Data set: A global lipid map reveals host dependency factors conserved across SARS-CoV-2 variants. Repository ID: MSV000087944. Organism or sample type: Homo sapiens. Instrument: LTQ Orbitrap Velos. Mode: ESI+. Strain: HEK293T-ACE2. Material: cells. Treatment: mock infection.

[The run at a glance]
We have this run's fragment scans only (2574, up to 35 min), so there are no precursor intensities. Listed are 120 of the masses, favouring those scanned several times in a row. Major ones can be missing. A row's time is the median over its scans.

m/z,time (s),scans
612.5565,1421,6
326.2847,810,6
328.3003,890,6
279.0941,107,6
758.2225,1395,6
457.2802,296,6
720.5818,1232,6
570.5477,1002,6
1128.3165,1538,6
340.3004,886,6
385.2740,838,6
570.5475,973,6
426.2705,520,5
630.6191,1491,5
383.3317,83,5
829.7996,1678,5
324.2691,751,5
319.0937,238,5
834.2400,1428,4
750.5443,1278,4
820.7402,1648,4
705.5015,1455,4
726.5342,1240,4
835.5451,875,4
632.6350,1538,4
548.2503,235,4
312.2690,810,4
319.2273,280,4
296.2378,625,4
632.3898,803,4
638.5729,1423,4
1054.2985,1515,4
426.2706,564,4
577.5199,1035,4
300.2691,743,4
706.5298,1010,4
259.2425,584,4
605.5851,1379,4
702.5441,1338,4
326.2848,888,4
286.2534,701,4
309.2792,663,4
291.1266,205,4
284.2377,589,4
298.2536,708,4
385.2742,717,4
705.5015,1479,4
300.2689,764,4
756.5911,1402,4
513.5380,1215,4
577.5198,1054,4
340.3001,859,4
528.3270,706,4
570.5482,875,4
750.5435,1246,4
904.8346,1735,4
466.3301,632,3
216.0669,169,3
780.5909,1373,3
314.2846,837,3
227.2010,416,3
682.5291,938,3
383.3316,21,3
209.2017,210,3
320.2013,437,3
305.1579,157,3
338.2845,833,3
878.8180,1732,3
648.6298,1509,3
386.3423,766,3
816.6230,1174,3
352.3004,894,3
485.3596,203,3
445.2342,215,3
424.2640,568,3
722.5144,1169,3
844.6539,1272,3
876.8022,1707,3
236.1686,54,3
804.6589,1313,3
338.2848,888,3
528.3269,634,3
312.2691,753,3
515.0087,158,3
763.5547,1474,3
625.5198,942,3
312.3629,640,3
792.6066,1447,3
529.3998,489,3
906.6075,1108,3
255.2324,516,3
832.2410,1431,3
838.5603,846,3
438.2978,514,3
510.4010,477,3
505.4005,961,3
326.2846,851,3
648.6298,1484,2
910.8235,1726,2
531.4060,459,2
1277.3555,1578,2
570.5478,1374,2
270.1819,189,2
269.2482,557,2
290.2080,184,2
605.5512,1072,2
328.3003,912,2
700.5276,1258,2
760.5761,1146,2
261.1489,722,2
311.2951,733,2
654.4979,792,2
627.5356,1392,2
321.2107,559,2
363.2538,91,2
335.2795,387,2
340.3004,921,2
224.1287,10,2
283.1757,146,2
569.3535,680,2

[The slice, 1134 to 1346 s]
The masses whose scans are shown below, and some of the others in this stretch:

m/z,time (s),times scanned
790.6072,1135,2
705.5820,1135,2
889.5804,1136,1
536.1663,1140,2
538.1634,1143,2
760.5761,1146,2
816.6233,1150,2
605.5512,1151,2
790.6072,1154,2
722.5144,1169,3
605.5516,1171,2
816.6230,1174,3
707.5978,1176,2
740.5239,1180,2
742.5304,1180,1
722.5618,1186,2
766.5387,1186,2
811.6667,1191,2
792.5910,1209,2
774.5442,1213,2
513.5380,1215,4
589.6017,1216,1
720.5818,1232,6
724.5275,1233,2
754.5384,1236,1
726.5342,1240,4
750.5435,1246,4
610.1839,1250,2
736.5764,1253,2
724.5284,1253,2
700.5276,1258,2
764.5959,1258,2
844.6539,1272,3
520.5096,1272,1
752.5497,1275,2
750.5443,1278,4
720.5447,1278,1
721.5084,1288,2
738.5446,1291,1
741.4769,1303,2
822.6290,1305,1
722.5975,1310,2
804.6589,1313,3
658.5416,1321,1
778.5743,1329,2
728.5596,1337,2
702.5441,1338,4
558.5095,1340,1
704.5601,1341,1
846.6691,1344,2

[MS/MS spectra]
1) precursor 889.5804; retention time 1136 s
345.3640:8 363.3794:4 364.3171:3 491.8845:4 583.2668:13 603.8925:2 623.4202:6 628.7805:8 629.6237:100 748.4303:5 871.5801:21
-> A weak lead: PI 38:3, C47H85O13P, [M+H]+. This scan alone may not settle the call. Estimated probability 0.69.
Peak formulas, by exact mass:
629.6237: C43H81O2+

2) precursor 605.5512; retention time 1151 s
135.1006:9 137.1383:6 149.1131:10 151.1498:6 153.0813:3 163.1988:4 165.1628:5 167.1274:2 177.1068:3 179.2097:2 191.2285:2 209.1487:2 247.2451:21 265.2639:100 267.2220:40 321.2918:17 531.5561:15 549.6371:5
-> Ion formula probably C39H73O4+. Much of the strong signal is not assigned to this ion.

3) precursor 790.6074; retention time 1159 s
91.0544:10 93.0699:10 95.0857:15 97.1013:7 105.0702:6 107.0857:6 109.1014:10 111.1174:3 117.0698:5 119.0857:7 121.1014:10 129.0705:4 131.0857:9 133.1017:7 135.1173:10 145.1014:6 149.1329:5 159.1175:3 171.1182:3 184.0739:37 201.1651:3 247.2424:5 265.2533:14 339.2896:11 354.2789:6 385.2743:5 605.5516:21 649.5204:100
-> Small ions: 149.1329 C11H17+, 145.1014 C11H13+, 135.1173 C10H15+, 133.1017 C10H13+, 131.0857 C10H11+, 121.1014 C9H13+, 119.0857 C9H11+, 117.0698 C9H9+, 109.1014 C8H13+, 107.0857 C8H11+, 105.0702 C8H9+, 97.1013 C7H13+, 95.0857 C7H11+, 93.0699 C7H9+, 91.0544 C7H7+.

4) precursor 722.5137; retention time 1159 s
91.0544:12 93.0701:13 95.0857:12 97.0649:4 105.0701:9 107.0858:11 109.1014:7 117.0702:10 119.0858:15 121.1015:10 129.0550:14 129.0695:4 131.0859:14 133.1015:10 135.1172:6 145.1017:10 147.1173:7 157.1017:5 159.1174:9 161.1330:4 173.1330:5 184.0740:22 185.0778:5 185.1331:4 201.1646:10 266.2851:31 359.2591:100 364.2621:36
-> PE O-36:6, C41H72NO7P, [M+H]+ (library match).
Peak formulas, by exact mass:
91.0544: C7H7+
93.0701: C7H9+
95.0857: C7H11+
97.0649: C6H9O+
105.0701: C8H9+
107.0858: C8H11+
109.1014: C8H13+
117.0702: C9H9+
119.0858: C9H11+
121.1015: C9H13+
129.0550: C6H9O3+
129.0695: C10H9+
131.0859: C10H11+
133.1015: C10H13+
135.1172: C10H15+
145.1017: C11H13+
147.1173: C11H15+
157.1017: C12H13+
159.1174: C12H15+
161.1330: C12H17+
173.1330: C13H17+
184.0740: C5H15NO4P+
185.1331: C14H17+
201.1646: C15H21+
266.2851: C18H36N+
359.2591: C23H35O3+
364.2621: C18H39NO4P+

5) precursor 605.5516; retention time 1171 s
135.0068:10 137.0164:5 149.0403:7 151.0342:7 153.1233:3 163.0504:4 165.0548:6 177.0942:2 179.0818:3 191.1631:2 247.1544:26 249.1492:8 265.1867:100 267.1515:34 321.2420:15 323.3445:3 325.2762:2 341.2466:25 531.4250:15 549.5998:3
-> Ion formula C39H73O4+; adduct and structure open. This scan alone may not settle the call. Much of the strong signal is not assigned to this ion.

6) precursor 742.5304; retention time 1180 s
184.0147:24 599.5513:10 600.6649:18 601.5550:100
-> Ion formula probably C41H75NO8P+. Estimated probability 0.89. Class: Glycerophospholipids. The selected precursor is its M+2 isotope peak.

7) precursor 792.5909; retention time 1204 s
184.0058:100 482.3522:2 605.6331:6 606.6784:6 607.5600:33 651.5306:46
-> Ion formula probably C46H83NO7P+.

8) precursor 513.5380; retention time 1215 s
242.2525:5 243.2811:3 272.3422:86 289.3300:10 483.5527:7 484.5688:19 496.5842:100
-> Likely inorganic or metal-containing ion. This scan alone may not settle the call. Estimated probability 0.78.

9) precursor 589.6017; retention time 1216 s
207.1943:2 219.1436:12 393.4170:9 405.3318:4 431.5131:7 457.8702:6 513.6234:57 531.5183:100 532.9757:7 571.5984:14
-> Likely inorganic or metal-containing ion. Estimated probability 0.65.

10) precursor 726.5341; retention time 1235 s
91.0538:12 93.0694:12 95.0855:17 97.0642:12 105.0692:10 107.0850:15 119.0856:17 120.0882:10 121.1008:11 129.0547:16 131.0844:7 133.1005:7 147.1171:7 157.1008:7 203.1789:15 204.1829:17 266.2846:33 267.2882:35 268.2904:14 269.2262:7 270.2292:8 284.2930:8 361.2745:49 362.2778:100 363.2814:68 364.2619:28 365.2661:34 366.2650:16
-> Small ions: 147.1171 C11H15+, 129.0547 C6H9O3+, 119.0856 C9H11+, 95.0855 C7H11+.

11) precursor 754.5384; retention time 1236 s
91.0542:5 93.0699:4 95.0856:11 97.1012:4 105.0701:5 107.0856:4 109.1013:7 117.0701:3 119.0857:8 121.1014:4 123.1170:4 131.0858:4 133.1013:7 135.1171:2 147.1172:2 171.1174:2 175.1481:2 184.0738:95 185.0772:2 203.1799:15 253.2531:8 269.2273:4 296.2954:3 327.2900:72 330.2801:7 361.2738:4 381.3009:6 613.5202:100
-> Ion formula C42H77NO8P+; adduct and structure open. Estimated probability 1.00.
Peak formulas, by exact mass:
91.0542: C7H7+
95.0856: C7H11+
97.1012: C7H13+
105.0701: C8H9+
109.1013: C8H13+
119.0857: C9H11+
121.1014: C9H13+
123.1170: C9H15+
133.1013: C10H13+
184.0738: C5H15NO4P+
203.1799: C15H23+
253.2531: C17H33O+
327.2900: C20H39O3+
330.2801: C22H36NO+
381.3009: C23H41O4+
613.5202: C40H69O4+

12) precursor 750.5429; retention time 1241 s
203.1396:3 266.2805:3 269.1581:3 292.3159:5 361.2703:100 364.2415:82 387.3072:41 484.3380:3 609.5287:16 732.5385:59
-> Ion formula probably C43H77NO7P+.

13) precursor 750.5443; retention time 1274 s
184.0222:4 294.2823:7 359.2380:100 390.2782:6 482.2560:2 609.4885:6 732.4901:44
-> Likely the lipid PE 38:4 (C43H78NO8P, [M+H-H2O]+). Estimated probability 0.72.
Peak formulas, by exact mass:
359.2380: C26H31O+
390.2782: C20H41NO4P+

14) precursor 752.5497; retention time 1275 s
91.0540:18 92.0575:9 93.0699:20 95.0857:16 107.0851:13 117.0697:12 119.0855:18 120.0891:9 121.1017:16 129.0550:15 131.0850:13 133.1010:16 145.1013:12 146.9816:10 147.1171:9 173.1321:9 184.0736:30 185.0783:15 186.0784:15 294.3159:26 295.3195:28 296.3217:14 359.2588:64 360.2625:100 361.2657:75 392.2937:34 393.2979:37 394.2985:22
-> Small ions: 147.1171 C11H15+, 145.1013 C11H13+, 133.1010 C10H13+, 129.0550 C6H9O3+, 121.1017 C9H13+, 119.0855 C9H11+, 117.0697 C9H9+, 95.0857 C7H11+, 93.0699 C7H9+, 91.0540 C7H7+. Often a marker: 91.0540 (benzyl or tropylium); isomers are possible.

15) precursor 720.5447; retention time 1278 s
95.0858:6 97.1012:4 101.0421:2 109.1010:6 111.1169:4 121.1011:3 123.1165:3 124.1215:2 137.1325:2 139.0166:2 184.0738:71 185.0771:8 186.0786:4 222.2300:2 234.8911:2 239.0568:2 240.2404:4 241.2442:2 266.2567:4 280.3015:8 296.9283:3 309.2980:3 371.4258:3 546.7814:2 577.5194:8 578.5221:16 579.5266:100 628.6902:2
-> Precursor loses C2H8NO4P to 579.5266. Small ions: 109.1010 C8H13+, 95.0858 C7H11+.

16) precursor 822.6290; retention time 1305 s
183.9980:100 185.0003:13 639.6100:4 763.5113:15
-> Ion formula probably C48H87NO7P+. The selected precursor is its M+2 isotope peak.

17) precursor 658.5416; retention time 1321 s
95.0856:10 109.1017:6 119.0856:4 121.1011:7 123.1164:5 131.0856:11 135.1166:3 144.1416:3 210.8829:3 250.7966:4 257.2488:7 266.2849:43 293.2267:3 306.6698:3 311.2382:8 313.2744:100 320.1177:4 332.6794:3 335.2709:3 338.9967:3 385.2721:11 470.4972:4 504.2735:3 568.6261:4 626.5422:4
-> Ion formula C41H72NO5+; adduct and structure open. Estimated probability 1.00.
Peak formulas, by exact mass:
95.0856: C7H11+
109.1017: C8H13+
121.1011: C9H13+
123.1164: C9H15+
131.0856: C10H11+
257.2488: C16H33O2+
266.2849: C18H36N+
311.2382: C22H31O+
313.2744: C19H37O3+

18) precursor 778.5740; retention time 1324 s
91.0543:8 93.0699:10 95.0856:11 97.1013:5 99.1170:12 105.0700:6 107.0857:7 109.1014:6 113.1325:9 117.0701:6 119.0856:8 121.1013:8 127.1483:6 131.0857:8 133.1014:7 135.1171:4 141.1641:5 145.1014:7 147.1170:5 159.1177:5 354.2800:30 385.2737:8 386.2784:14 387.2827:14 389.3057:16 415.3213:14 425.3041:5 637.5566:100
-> Ion C45H81NO7P+, likely [M+H]+ of C45H80NO7P; structure open. Estimated probability 0.98. Class: Glycerophospholipids.
Peak formulas, by exact mass:
91.0543: C7H7+
93.0699: C7H9+
95.0856: C7H11+
97.1013: C7H13+
99.1170: C7H15+
105.0700: C8H9+
107.0857: C8H11+
109.1014: C8H13+
113.1325: C8H17+
117.0701: C9H9+
119.0856: C9H11+
121.1013: C9H13+
127.1483: C9H19+
131.0857: C10H11+
133.1014: C10H13+
135.1171: C10H15+
141.1641: C10H21+
145.1014: C11H13+
147.1170: C11H15+
159.1177: C12H15+
354.2800: C24H36NO+
385.2737: C25H37O3+
389.3057: C25H41O3+
415.3213: C27H43O3+
425.3041: C21H46O6P+
637.5566: C43H73O3+

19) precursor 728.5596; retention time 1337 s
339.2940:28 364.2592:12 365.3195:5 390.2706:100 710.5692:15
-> Ion formula probably C41H79NO7P+.

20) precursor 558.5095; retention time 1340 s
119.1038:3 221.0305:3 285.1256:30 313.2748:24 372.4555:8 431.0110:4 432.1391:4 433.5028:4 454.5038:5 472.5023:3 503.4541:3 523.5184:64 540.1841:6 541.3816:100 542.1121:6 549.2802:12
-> Ion formula probably C33H68NO5+. Much of the strong signal is not assigned to this ion.

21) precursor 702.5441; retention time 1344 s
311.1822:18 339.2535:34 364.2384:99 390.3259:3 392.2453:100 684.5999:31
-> Ion formula C39H77NO7P+; adduct and structure open. This scan alone may not settle the call.

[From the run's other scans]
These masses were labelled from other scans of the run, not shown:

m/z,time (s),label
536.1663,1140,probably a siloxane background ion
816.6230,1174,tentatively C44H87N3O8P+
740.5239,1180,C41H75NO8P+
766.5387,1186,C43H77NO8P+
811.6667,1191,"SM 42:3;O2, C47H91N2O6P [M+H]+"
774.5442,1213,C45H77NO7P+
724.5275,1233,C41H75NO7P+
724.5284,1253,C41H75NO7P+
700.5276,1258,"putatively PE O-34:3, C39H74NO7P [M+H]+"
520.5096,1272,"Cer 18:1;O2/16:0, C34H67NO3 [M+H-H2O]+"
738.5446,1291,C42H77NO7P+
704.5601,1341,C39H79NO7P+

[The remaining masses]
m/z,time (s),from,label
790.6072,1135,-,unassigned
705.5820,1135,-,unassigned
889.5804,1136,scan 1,"tentatively PI 38:3, C47H85O13P [M+H]+"
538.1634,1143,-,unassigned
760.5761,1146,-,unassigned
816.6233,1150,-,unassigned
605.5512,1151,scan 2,tentatively C39H73O4+ (the spectrum may be mixed)
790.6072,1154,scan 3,unassigned
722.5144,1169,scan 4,"putatively PE O-36:6, C41H72NO7P [M+H]+"
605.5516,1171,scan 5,probably C39H73O4+ (the spectrum may be mixed)
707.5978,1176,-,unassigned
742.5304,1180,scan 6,perhaps an isotope peak of C41H75NO8P+
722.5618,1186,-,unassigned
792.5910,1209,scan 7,tentatively C46H83NO7P+
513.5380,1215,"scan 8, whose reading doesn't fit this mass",unassigned
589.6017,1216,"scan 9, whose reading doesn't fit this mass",unassigned
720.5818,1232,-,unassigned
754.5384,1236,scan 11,C42H77NO8P+
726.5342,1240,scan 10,unassigned
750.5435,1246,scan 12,tentatively C43H77NO7P+
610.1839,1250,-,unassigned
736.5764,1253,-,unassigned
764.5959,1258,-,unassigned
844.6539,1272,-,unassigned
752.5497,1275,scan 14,unassigned
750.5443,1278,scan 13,"likely PE 38:4, C43H78NO8P [M+H-H2O]+"
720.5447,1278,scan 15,unassigned
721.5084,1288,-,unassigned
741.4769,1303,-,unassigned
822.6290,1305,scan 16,perhaps an isotope peak of C48H87NO7P+
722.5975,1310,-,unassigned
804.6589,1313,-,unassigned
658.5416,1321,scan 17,C41H72NO5+
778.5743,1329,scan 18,probably C45H80NO7P [M+H]+
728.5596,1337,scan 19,tentatively C41H79NO7P+
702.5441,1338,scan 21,probably C39H77NO7P+
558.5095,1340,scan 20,tentatively C33H68NO5+ (the spectrum may be mixed)
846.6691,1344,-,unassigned